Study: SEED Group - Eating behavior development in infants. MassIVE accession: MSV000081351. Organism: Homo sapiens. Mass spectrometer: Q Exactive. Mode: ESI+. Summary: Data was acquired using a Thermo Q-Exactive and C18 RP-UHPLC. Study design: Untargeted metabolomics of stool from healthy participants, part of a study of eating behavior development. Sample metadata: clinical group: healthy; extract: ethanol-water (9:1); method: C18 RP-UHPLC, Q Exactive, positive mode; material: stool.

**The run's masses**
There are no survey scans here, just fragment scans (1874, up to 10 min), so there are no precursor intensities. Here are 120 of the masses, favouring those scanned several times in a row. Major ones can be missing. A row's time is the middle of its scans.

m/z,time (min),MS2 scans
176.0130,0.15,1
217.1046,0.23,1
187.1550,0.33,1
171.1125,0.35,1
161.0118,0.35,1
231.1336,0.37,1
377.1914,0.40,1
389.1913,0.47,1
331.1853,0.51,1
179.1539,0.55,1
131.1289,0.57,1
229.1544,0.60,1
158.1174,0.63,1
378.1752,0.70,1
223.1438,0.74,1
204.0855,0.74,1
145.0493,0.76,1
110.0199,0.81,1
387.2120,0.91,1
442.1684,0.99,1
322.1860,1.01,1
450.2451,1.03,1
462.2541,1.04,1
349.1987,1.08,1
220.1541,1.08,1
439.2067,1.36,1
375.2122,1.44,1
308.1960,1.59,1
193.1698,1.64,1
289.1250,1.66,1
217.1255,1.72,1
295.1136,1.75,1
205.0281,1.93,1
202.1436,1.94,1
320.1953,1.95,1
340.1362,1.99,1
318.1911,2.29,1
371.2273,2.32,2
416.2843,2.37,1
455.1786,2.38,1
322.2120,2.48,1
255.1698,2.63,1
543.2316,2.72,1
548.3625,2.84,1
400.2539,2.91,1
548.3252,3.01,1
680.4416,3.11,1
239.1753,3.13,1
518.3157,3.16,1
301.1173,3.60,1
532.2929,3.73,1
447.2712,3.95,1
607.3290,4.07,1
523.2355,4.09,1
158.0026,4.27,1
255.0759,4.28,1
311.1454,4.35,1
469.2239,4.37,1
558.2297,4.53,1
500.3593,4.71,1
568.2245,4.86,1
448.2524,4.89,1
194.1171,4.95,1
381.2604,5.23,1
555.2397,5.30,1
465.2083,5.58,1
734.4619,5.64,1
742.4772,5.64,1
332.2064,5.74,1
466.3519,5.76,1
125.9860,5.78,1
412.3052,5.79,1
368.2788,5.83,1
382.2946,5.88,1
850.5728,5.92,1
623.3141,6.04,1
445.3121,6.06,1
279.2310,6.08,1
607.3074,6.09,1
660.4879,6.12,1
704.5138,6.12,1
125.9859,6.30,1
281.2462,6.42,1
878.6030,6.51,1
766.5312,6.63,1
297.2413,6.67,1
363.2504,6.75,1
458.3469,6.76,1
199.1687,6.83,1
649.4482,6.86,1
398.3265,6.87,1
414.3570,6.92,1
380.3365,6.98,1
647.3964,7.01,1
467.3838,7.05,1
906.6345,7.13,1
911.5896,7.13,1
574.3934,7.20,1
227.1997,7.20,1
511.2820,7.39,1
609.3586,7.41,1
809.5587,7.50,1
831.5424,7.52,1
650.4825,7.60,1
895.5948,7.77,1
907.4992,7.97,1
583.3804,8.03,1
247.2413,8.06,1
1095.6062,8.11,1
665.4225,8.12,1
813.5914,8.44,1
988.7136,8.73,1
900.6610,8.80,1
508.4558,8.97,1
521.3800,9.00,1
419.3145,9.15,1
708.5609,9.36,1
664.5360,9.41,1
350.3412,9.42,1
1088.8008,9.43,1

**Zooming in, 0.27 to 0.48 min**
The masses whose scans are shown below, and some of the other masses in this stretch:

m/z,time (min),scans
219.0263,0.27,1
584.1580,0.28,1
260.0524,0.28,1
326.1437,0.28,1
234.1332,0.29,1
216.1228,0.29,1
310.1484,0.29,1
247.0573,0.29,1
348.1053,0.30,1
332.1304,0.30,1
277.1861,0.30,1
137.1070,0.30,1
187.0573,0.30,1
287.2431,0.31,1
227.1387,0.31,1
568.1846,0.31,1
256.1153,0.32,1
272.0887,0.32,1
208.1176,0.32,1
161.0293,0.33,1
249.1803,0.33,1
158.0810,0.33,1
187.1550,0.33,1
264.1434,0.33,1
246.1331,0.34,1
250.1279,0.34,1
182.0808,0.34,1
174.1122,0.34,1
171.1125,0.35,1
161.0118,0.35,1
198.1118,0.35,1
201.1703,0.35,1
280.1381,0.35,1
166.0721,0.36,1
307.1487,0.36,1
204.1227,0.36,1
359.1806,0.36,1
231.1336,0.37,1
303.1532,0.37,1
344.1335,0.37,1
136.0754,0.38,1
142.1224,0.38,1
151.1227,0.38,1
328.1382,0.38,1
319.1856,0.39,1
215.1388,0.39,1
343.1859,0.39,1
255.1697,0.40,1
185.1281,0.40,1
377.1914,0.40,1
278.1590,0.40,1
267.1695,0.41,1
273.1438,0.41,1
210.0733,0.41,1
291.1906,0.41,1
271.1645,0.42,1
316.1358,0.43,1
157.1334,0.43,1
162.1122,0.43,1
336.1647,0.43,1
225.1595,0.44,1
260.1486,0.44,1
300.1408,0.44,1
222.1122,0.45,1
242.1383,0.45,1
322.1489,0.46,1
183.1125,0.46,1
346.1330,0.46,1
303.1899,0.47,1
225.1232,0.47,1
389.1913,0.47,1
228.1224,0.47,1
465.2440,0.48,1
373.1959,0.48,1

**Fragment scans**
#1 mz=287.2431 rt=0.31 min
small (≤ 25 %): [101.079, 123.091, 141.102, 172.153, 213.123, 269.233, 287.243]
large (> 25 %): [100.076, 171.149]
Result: Likely N1,N12-Diacetylspermine, CC(=O)NCCCNCCCCNCCCNC(C)=O (C14H30N4O2, [M+H]+).
Ranked candidates for C14H30N4O2 [M+H]+: N1,N12-Diacetylspermine, CC(=O)NCCCNCCCCNCCCNC(C)=O 0.73 | something else 0.27
Assigned peaks: 287.243 C14H31N4O2+ (precursor) | 269.233 C14H29N4O+ (H2O lost) | 171.149 C9H19N2O+ (*CCCCNCCCNC(C)=O) | 100.076 C5H10NO+ (*CCCNC(C)=O)

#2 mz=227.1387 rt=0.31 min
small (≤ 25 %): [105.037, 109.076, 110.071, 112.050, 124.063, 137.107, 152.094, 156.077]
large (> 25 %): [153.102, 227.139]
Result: Best ion formula, uncertain: C11H19N2O3+.
Assigned peaks: 227.139 C11H19N2O3+ (precursor) | 153.102 C8H13N2O+ (C3H6O2 lost) | 152.094 C8H12N2O+• | 137.107 C8H13N2+ (C3H6O3 lost) | 109.076 C6H9N2+ (C5H10O3 lost)

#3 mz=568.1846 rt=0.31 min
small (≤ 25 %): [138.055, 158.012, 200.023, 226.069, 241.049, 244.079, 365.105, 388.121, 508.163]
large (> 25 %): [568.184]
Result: [M+Na]+ of C20H35NO16; a weak lead is CC(=O)NC1C(OC2C(OC3C(O)C(O)OC(CO)C3O)OC(CO)C(O)C2O)OC(CO)C(O)C1O or something close to it.
Assigned peaks: 568.184 C20H35NNaO16+ (precursor) | 508.163 C18H31NNaO14+ (C2H4O2 lost) | 388.121 C14H23NNaO10+ (C6H12O6 lost) | 365.105 C12H22NaO11+ | 244.079 C8H15NNaO6+ | 241.049 C14H9O4+ | 138.055 C7H8NO2+

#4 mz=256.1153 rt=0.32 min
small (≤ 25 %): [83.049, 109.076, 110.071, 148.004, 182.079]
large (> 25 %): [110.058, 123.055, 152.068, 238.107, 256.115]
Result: Ion formula C10H19NNaO5+; adduct and structure open. This ion alone may not settle the call.

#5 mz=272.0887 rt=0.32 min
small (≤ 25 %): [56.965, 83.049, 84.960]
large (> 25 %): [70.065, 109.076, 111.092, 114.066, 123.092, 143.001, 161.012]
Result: Best ion formula, uncertain: C10H19KNO5+. This ion alone may not settle the call.

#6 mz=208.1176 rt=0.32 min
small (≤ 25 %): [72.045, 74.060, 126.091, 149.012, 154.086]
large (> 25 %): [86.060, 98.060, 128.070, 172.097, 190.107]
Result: C8H18NO5+; most likely C8H17NO5 as [M+H]+. No structure assigned.
Assigned peaks: 190.107 C8H16NO4+ (H2O lost) | 172.097 C8H14NO3+ (2 H2O lost) | 154.086 C8H12NO2+ (3 H2O lost) | 128.070 C6H10NO2+ | 126.091 C7H12NO+ | 98.060 C5H8NO+ | 86.060 C4H8NO+ (C4H10O4 lost) | 74.060 C3H8NO+ (C5H10O4 lost) | 72.045 C3H6NO+ (C5H12O4 lost)

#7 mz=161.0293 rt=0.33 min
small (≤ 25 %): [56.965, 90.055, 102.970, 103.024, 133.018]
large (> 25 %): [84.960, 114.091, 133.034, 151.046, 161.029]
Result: Losses from the precursor: CO to 133.034. By mass alone: 90.055 C3H8NO2+.

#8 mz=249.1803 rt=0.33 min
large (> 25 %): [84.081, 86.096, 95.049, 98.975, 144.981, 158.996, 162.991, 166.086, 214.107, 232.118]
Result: By mass alone: 86.096 C5H12N+, 84.081 C5H10N+. Commonly read as 86.096 (leucine or isoleucine immonium), 84.081 (lysine or pipecolate immonium), though other structures fit.

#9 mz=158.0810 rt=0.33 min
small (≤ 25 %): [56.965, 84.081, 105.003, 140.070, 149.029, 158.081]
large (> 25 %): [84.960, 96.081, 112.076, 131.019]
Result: C7H12NO3+; most likely C7H11NO3 as [M+H]+. No structure assigned.
Assigned peaks: 158.081 C7H12NO3+ (precursor) | 140.070 C7H10NO2+ (H2O lost) | 112.076 C6H10NO+ (CH2O2 lost) | 96.081 C6H10N+ (CH2O3 lost) | 84.081 C5H10N+ (C2H2O3 lost)

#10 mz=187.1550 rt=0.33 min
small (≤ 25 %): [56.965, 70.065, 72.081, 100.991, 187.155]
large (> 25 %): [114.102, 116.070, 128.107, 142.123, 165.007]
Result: C8H19N4O+; most likely C8H18N4O as [M+H]+. No structure assigned.

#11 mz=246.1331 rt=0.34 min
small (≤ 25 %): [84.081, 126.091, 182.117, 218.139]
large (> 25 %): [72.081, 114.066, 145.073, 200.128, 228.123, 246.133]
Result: C11H20NO5+; most likely C11H19NO5 as [M+H]+. No structure assigned.
Assigned peaks: 246.133 C11H20NO5+ (precursor) | 228.123 C11H18NO4+ (H2O lost) | 218.139 C10H20NO4+ (CO lost) | 200.128 C10H18NO3+ (CH2O2 lost) | 182.117 C10H16NO2+ (CH2O2 + H2O lost) | 126.091 C7H12NO+ (C4H8O4 lost) | 84.081 C5H10N+ (C6H10O5 lost) | 72.081 C4H10N+ (C7H10O5 lost)

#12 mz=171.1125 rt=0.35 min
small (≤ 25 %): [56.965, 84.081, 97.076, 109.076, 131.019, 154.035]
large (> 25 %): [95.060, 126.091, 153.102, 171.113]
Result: C8H15N2O2+; most likely C8H14N2O2 as [M+H]+. No structure assigned.
Ranked candidates for C8H14N2O2 [M+H]+: CC(O)C(O)Cc1cncn1C (in silico) 0.06 | 1-(1-methylimidazol-2-yl)butane-2,3-diol, CC(O)C(O)Cc1nccn1C 0.05 | something else 0.89
Assigned peaks: 171.113 C8H15N2O2+ (precursor) | 153.102 C8H13N2O+ (H2O lost) | 126.091 C7H12NO+ (CH3NO lost) | 109.076 C6H9N2+ (C2H6O2 lost) | 97.076 C5H9N2+ (C3H6O2 lost) | 95.060 C5H7N2+ (C3H8O2 lost) | 84.081 C5H10N+ (C3H5NO2 lost)

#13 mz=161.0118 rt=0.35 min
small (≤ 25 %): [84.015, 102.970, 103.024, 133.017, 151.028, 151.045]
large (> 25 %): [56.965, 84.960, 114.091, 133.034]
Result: Likely metal adduct ion.

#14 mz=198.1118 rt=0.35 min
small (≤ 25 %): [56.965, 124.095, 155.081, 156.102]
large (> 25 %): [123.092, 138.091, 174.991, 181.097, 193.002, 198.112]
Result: Best ion formula, uncertain: C10H16NO3+. Some main peaks are unassigned, so the spectrum may be mixed.

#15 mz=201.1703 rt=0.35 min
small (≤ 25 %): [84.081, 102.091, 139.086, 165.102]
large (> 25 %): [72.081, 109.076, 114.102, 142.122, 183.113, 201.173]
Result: C9H21N4O+; most likely C9H20N4O as [M+H]+. No structure assigned.
Assigned peaks: 201.173 C9H21N4O+ (precursor) | 142.122 C8H16NO+ (CH5N3 lost) | 114.102 C5H12N3+ (C4H9NO lost) | 109.076 C6H9N2+ | 102.091 C5H12NO+ (C4H9N3 lost) | 84.081 C5H10N+ (C4H11N3O lost) | 72.081 C4H10N+ (C5H11N3O lost)

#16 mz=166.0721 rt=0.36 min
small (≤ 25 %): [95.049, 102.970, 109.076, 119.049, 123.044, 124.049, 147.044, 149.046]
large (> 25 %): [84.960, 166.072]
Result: C6H8N5O+; most likely C6H7N5O as [M+H]+. No structure assigned.

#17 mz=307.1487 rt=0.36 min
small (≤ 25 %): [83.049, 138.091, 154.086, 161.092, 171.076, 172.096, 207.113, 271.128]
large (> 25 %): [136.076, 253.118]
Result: C12H23N2O7+; most likely C12H22N2O7 as [M+H]+. No structure assigned.
Assigned peaks: 271.128 C12H19N2O5+ (2 H2O lost) | 253.118 C12H17N2O4+ (3 H2O lost) | 207.113 C11H15N2O2+ | 172.096 C8H14NO3+ (C4H9NO4 lost) | 171.076 C7H11N2O3+ (C5H12O4 lost) | 161.092 C6H13N2O3+ (C6H10O4 lost) | 154.086 C8H12NO2+ (C4H11NO5 lost) | 138.091 C8H12NO+ (C4H11NO6 lost) | 136.076 C8H10NO+ | 83.049 C5H7O+

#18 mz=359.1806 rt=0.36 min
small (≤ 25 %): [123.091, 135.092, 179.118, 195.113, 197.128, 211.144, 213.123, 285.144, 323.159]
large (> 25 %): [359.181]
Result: C16H27N2O7+; most likely C16H26N2O7 as [M+H]+. No structure assigned.
Assigned peaks: 359.181 C16H27N2O7+ (precursor) | 323.159 C16H23N2O5+ (2 H2O lost) | 285.144 C13H21N2O5+ (C3H6O2 lost) | 213.123 C10H17N2O3+ (C6H10O4 lost) | 211.144 C11H19N2O2+ (C5H8O5 lost) | 197.128 C10H17N2O2+ (C6H10O5 lost) | 195.113 C10H15N2O2+ (C6H12O5 lost) | 179.118 C10H15N2O+ (C6H12O6 lost) | 135.092 C8H11N2+ | 123.091 C7H11N2+

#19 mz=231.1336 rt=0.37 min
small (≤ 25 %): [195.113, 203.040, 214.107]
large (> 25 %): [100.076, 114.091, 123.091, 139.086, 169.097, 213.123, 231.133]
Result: Best ion formula, uncertain: C10H19N2O4+.
Assigned peaks: 231.133 C10H19N2O4+ (precursor) | 214.107 C10H16NO4+ (NH3 lost) | 213.123 C10H17N2O3+ (H2O lost) | 195.113 C10H15N2O2+ (2 H2O lost) | 169.097 C8H13N2O2+ (C2H6O2 lost) | 139.086 C7H11N2O+ (C3H8O3 lost) | 123.091 C7H11N2+ (C3H8O4 lost) | 114.091 C6H12NO+ (C4H7NO3 lost) | 100.076 C5H10NO+ (C5H9NO3 lost)

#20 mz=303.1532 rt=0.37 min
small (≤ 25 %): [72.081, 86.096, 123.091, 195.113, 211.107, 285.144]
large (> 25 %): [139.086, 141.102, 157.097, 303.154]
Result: Formula candidates: C13H23N2O6+, score 0.90. The first would be C13H22N2O6 as [M+H]+. Under C13H23N2O6+: assigned ions: 285.144 C13H21N2O5+, 211.107 C10H15N2O3+, 195.113 C10H15N2O2+, 157.097 C7H13N2O2+, 141.102 C7H13N2O+, 139.086 C7H11N2O+, 123.091 C7H11N2+, 86.096 C5H12N+, 72.081 C4H10N+. Losses from the precursor: H2O to 285.144, C6H10O4 to 157.097, C6H10O5 to 141.102, C6H12O6 to 123.091.

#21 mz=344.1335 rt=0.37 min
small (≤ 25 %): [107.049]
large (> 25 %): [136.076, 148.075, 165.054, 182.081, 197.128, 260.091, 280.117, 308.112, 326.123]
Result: C15H22NO8+; most likely C15H21NO8 as [M+H]+. No structure assigned.
Ranked candidates for C15H21NO8 [M+H]+: N-(1-deoxy-fructopyranos-1-yl)-tyrosine betaine, O=C(O)C(Cc1ccc(O)cc1)NCC1(O)OCC(O)C(O)C1O 0.18 | N-Fructosyl tyrosine, O=C(O)C(Cc1ccc(O)cc1)NCC1(O)OC(CO)C(O)C1O 0.17 | O=C(O)C(Cc1ccc(O)cc1)NCC(=O)C(O)C(O)C(O)CO 0.03 | something else 0.62
Assigned peaks: 326.123 C15H20NO7+ (H2O lost) | 308.112 C15H18NO6+ (2 H2O lost) | 280.117 C14H18NO5+ (CH2O2 + H2O lost) | 260.091 C14H14NO4+ | 182.081 C9H12NO3+ (C6H10O5 lost) | 165.054 C9H9O3+ (C6H13NO5 lost) | 148.075 C9H10NO+ (C6H12O7 lost) | 136.076 C8H10NO+ | 107.049 C7H7O+

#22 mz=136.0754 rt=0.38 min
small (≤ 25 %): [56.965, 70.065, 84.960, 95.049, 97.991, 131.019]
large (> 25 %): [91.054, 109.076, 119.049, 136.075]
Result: Ion formula C8H10NO+; adduct and structure open. This scan alone may not settle the call.
Assigned peaks: 136.075 C8H10NO+ (precursor) | 119.049 C8H7O+ (NH3 lost) | 95.049 C6H7O+ (C2H3N lost) | 91.054 C7H7+ (CH3NO lost) | 70.065 C4H8N+ (C4H2O lost)

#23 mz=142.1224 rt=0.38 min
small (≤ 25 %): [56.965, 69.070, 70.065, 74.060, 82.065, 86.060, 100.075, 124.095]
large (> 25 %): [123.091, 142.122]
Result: Ion formula C8H16NO+; adduct and structure open. This scan alone may not settle the call. Some main peaks are unassigned, so the spectrum may be mixed.

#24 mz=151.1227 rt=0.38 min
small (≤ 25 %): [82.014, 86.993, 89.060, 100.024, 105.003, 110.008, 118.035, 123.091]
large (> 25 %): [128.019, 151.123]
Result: Best ion formula, uncertain: C9H15N2+. This ion alone may not settle the call.

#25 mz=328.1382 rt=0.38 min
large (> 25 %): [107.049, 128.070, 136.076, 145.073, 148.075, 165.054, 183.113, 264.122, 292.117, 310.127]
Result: C15H22NO7+; most likely C15H21NO7 as [M+H]+. No structure assigned.
Ranked candidates for C15H21NO7 [M+H]+: CC1OC(O)(CNC(Cc2ccc(O)cc2)C(=O)O)C(O)C1O (in silico) 0.13 | CC1OC(NC(Cc2ccc(O)cc2)C(=O)O)C(O)C(O)C1O 0.05 | something else 0.82
Assigned peaks: 310.127 C15H20NO6+ (H2O lost) | 292.117 C15H18NO5+ (2 H2O lost) | 264.122 C14H18NO4+ (CH2O2 + H2O lost) | 165.054 C9H9O3+ (C6H13NO4 lost) | 148.075 C9H10NO+ (C6H12O6 lost) | 136.076 C8H10NO+ (C7H12O6 lost) | 128.070 C6H10NO2+ | 107.049 C7H7O+

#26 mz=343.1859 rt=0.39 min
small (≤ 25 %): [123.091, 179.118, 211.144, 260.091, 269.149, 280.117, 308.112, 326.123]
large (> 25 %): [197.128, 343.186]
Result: Best ion formula, uncertain: C16H27N2O6+.
Assigned peaks: 343.186 C16H27N2O6+ (precursor) | 280.117 C14H18NO5+ | 269.149 C13H21N2O4+ (C3H6O2 lost) | 211.144 C11H19N2O2+ (C5H8O4 lost) | 197.128 C10H17N2O2+ (C6H10O4 lost) | 179.118 C10H15N2O+ (C6H12O5 lost) | 123.091 C7H11N2+

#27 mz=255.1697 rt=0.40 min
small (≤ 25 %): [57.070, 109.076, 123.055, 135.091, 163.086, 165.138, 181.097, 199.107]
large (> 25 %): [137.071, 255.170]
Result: C13H23N2O3+; most likely C13H22N2O3 as [M+H]+. No structure assigned.
Ranked candidates for C13H22N2O3 [M+H]+: COc1ccc(NCC(O)COCC(C)C)cn1 0.07 | COc1ccc(NCC(O)COC(C)(C)C)cn1 0.06 | 1-butoxy-3-[(6-methoxy-3-pyridinyl)amino]propan-2-ol, CCCCOCC(O)CNc1ccc(OC)nc1 0.03 | something else 0.84
Assigned peaks: 255.170 C13H23N2O3+ (precursor) | 199.107 C9H15N2O3+ (C4H8 lost) | 181.097 C9H13N2O2+ (C4H10O lost) | 165.138 C10H17N2+ (C3H6O3 lost) | 137.071 C7H9N2O+ (C6H14O2 lost) | 135.091 C8H11N2+ (C5H12O3 lost) | 123.055 C6H7N2O+ (C7H16O2 lost) | 109.076 C6H9N2+ (C7H14O3 lost) | 57.070 C4H9+ (C9H14N2O3 lost)

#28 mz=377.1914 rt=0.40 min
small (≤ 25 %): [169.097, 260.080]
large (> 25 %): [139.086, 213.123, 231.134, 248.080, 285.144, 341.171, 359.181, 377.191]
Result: C16H29N2O8+; most likely C16H28N2O8 as [M+H]+. No structure assigned. Likely class: Carboxylic acids and derivatives. This scan alone may not settle the call.
Ranked candidates for C16H28N2O8 [M+H]+: CC(C)C(NCC(=O)C(O)C(O)C(O)CO)C(=O)N1CCCC1C(=O)O (in silico) 0.07 | CC(C)C(NCC1(O)OC(CO)C(O)C1O)C(=O)N1CCCC1C(=O)O (in silico) 0.04 | something else 0.89
Assigned peaks: 377.191 C16H29N2O8+ (precursor) | 359.181 C16H27N2O7+ (H2O lost) | 341.171 C16H25N2O6+ (2 H2O lost) | 285.144 C13H21N2O5+ (C3H8O3 lost) | 231.134 C10H19N2O4+ (C6H10O4 lost) | 213.123 C10H17N2O3+ (C6H12O5 lost) | 169.097 C8H13N2O2+ | 139.086 C7H11N2O+

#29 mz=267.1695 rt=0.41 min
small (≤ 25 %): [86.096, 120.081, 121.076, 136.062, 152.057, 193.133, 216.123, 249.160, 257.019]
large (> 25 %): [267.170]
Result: Losses from the precursor: H2O to 249.160. By mass alone: 121.076 C7H9N2+, 120.081 C8H10N+, 86.096 C5H12N+.

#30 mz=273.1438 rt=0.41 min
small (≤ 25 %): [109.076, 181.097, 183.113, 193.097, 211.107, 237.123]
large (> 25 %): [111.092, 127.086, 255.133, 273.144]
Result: C12H21N2O5+; most likely C12H20N2O5 as [M+H]+. No structure assigned.
Ranked candidates for C12H20N2O5 [M+H]+: CC(O)C(O)Cc1cncc(C(O)C(O)C(C)O)n1 0.08 | CC(O)C(O)Cc1cnc(C(O)C(O)C(C)O)cn1 0.07 | 4-[6-(2,3-dihydroxybutyl)pyrazin-2-yl]butane-1,2,3-triol, CC(O)C(O)Cc1cncc(CC(O)C(O)CO)n1 0.06 | 1-[6-(4,4-dihydroxybutyl)pyrazin-2-yl]butane-1,2,3-triol, CC(O)C(O)C(O)c1cncc(CCCC(O)O)n1 0.04 | something else 0.75
Assigned peaks: 273.144 C12H21N2O5+ (precursor) | 255.133 C12H19N2O4+ (H2O lost) | 237.123 C12H17N2O3+ (2 H2O lost) | 211.107 C10H15N2O3+ (C2H6O2 lost) | 193.097 C10H13N2O2+ | 183.113 C9H15N2O2+ (C3H6O3 lost) | 181.097 C9H13N2O2+ (C3H8O3 lost) | 127.086 C6H11N2O+ (C6H10O4 lost) | 111.092 C6H11N2+ (C6H10O5 lost) | 109.076 C6H9N2+ (C6H12O5 lost)

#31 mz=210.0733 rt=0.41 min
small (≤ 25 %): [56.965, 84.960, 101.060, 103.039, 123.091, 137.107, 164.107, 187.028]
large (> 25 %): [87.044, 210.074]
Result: Ion formula C8H13NNaO4+; adduct and structure open. This ion alone may not settle the call.

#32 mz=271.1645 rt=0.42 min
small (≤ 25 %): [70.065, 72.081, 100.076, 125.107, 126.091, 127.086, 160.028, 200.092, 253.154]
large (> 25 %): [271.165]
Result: Best ion formula, uncertain: C13H23N2O4+. This scan alone may not settle the call.
Assigned peaks: 271.165 C13H23N2O4+ (precursor) | 253.154 C13H21N2O3+ (H2O lost) | 200.092 C9H14NO4+ (C4H9N lost) | 127.086 C6H11N2O+ (C7H12O3 lost) | 126.091 C7H12NO+ (C6H11NO3 lost) | 125.107 C7H13N2+ (C6H10O4 lost) | 100.076 C5H10NO+ (C8H13NO3 lost) | 72.081 C4H10N+ (C9H13NO4 lost) | 70.065 C4H8N+

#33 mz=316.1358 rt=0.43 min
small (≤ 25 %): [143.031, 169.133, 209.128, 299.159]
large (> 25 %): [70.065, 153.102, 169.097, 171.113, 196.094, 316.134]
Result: Ion formula C12H23NNaO7+; adduct and structure open. This scan alone may not settle the call.

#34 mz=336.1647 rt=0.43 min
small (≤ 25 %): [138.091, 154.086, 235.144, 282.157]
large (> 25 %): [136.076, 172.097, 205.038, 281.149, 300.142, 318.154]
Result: Best ion formula, uncertain: C14H26NO8+.
Assigned peaks: 318.154 C14H24NO7+ (H2O lost) | 300.142 C14H22NO6+ (2 H2O lost) | 172.097 C8H14NO3+ (C6H12O5 lost) | 154.086 C8H12NO2+ (C6H14O6 lost) | 138.091 C8H12NO+ (C6H14O7 lost) | 136.076 C8H10NO+

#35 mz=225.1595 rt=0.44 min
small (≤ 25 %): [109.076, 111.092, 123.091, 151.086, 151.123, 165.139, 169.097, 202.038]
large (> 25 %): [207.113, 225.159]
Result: Best ion formula, uncertain: C12H21N2O2+.
Assigned peaks: 225.159 C12H21N2O2+ (precursor) | 169.097 C8H13N2O2+ (C4H8 lost) | 165.139 C10H17N2+ (C2H4O2 lost) | 151.123 C9H15N2+ (C3H6O2 lost) | 151.086 C8H11N2O+ (C4H10O lost) | 123.091 C7H11N2+ (C5H10O2 lost) | 111.092 C6H11N2+ (C6H10O2 lost) | 109.076 C6H9N2+ (C6H12O2 lost)

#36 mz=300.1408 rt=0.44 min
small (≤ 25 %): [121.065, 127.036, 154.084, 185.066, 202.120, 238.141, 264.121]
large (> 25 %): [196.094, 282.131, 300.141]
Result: Best ion formula, uncertain: C12H23NNaO6+. This ion alone may not settle the call.
Assigned peaks: 300.141 C12H23NNaO6+ (precursor) | 282.131 C12H21NNaO5+ (H2O lost) | 238.141 C11H21NNaO3+ (CH2O3 lost) | 196.094 C8H15NNaO3+ (C4H8O3 lost) | 154.084 C6H13NNaO2+ (C6H10O4 lost) | 127.036 C4H8NaO3+ (C8H15NO3 lost) | 121.065 C8H9O+

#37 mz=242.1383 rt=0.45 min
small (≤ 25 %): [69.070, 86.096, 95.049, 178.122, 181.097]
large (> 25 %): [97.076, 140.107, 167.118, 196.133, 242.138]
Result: C12H20NO4+; most likely C12H19NO4 as [M+H]+. No structure assigned.
Assigned peaks: 242.138 C12H20NO4+ (precursor) | 196.133 C11H18NO2+ (CH2O2 lost) | 178.122 C11H16NO+ (CH2O2 + H2O lost) | 140.107 C8H14NO+ (C4H6O3 lost) | 95.049 C6H7O+ (C6H13NO3 lost) | 86.096 C5H12N+ (C7H8O4 lost) | 69.070 C5H9+ (C7H11NO4 lost)

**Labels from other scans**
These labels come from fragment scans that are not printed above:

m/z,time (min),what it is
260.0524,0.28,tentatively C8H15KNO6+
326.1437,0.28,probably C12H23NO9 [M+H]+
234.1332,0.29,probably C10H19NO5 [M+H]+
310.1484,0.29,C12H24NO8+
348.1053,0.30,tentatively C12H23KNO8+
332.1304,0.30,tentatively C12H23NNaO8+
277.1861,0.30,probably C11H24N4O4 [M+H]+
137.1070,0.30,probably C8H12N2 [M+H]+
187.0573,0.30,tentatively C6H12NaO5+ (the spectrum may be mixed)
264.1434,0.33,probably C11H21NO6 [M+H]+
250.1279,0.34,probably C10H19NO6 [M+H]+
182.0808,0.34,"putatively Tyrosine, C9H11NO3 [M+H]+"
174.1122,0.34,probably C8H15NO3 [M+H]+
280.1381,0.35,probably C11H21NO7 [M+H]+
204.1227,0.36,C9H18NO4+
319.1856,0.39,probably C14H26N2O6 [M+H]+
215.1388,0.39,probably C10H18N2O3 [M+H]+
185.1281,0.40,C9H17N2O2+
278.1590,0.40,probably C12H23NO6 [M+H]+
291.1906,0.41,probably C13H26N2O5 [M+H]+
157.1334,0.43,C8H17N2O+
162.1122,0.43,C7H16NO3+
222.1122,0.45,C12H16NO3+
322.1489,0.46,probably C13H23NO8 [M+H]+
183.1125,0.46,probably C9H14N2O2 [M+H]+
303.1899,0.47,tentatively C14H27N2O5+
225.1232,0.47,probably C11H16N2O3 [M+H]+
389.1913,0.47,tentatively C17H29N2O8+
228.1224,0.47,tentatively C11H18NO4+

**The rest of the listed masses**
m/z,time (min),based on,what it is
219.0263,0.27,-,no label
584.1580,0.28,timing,probably [M+K]+ of the molecule that gives 568.1846 (C20H35NO16)
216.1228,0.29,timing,probably [M+H-H2O]+ of the molecule that gives 234.1332 (C10H19NO5)
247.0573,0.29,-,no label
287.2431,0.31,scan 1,"likely N1,N12-Diacetylspermine, C14H30N4O2 [M+H]+"
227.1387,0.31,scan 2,tentatively C11H19N2O3+
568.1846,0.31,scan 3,"tentatively CC(=O)NC1C(OC2C(OC3C(O)C(O)OC(CO)C3O)OC(CO)C(O)C2O)OC(CO)C(O)C1O or an isomer, C20H35NO16 [M+Na]+"
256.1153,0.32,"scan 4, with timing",probably [M+Na]+ of the molecule that gives 234.1332 (C10H19NO5)
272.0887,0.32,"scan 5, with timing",probably [M+K]+ of the molecule that gives 234.1332 (C10H19NO5)
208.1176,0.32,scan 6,probably C8H17NO5 [M+H]+
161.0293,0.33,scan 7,no label
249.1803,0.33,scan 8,no label
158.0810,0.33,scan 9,probably C7H11NO3 [M+H]+
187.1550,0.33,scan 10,probably C8H18N4O [M+H]+
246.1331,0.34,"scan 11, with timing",probably [M+H-H2O]+ of the molecule that gives 264.1434 (C11H21NO6)
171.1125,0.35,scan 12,probably C8H14N2O2 [M+H]+
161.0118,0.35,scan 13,probably a metal adduct ion
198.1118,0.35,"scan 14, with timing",probably [M+H-NH3]+ of the molecule that gives 215.1388 (C10H18N2O3)
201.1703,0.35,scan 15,probably C9H20N4O [M+H]+
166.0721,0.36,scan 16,probably C6H7N5O [M+H]+
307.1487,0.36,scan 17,probably C12H22N2O7 [M+H]+
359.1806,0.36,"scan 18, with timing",probably [M+H-H2O]+ of the molecule that gives 377.1914 (C16H28N2O8)
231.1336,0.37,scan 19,tentatively C10H19N2O4+
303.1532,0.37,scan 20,no label
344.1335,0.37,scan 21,probably C15H21NO8 [M+H]+
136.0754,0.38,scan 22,probably C8H10NO+
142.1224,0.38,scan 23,probably C8H16NO+ (the spectrum may be mixed)
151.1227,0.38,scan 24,tentatively C9H15N2+
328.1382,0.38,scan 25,probably C15H21NO7 [M+H]+
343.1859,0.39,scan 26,tentatively C16H27N2O6+
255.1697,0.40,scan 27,probably C13H22N2O3 [M+H]+
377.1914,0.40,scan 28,probably C16H28N2O8 [M+H]+
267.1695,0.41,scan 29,no label
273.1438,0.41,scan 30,probably C12H20N2O5 [M+H]+
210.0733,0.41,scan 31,probably C8H13NNaO4+
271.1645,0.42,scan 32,tentatively C13H23N2O4+
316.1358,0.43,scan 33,probably C12H23NNaO7+
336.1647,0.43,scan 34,tentatively C14H26NO8+
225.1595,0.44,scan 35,tentatively C12H21N2O2+
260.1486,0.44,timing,probably [M+H-H2O]+ of the molecule that gives 278.1590 (C12H23NO6)
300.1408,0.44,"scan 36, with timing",probably [M+Na]+ of the molecule that gives 278.1590 (C12H23NO6)
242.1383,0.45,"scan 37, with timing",probably [M+H-2H2O]+ of the molecule that gives 278.1590 (C12H23NO6)
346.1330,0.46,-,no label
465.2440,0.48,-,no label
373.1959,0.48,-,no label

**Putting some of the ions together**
- At 0.29 min, 4 masses probably come from one molecule, C10H19NO5: 234.1332 [M+H]+, 256.1153 [M+Na]+, 272.0887 [M+K]+ and 216.1228 [M+H-H2O]+.
- At 0.31 min, 2 masses probably come from one molecule, tentatively CC(=O)NC1C(OC2C(OC3C(O)C(O)OC(CO)C3O)OC(CO)C(O)C2O)OC(CO)C(O)C1O or an isomer (C20H35NO16): 568.1846 [M+Na]+ and 584.1580 [M+K]+.
- At 0.33 min, 2 masses probably come from one molecule, C11H21NO6: 264.1434 [M+H]+ and 246.1331 [M+H-H2O]+.
- At 0.39 min, 2 masses probably come from one molecule, C10H18N2O3: 215.1388 [M+H]+ and 198.1118 [M+H-NH3]+.
- At 0.40 min, 2 masses probably come from one molecule, C16H28N2O8: 377.1914 [M+H]+ and 359.1806 [M+H-H2O]+.
- At 0.40 min, 4 masses probably come from one molecule, C12H23NO6: 278.1590 [M+H]+, 300.1408 [M+Na]+, 260.1486 [M+H-H2O]+ and 242.1383 [M+H-2H2O]+.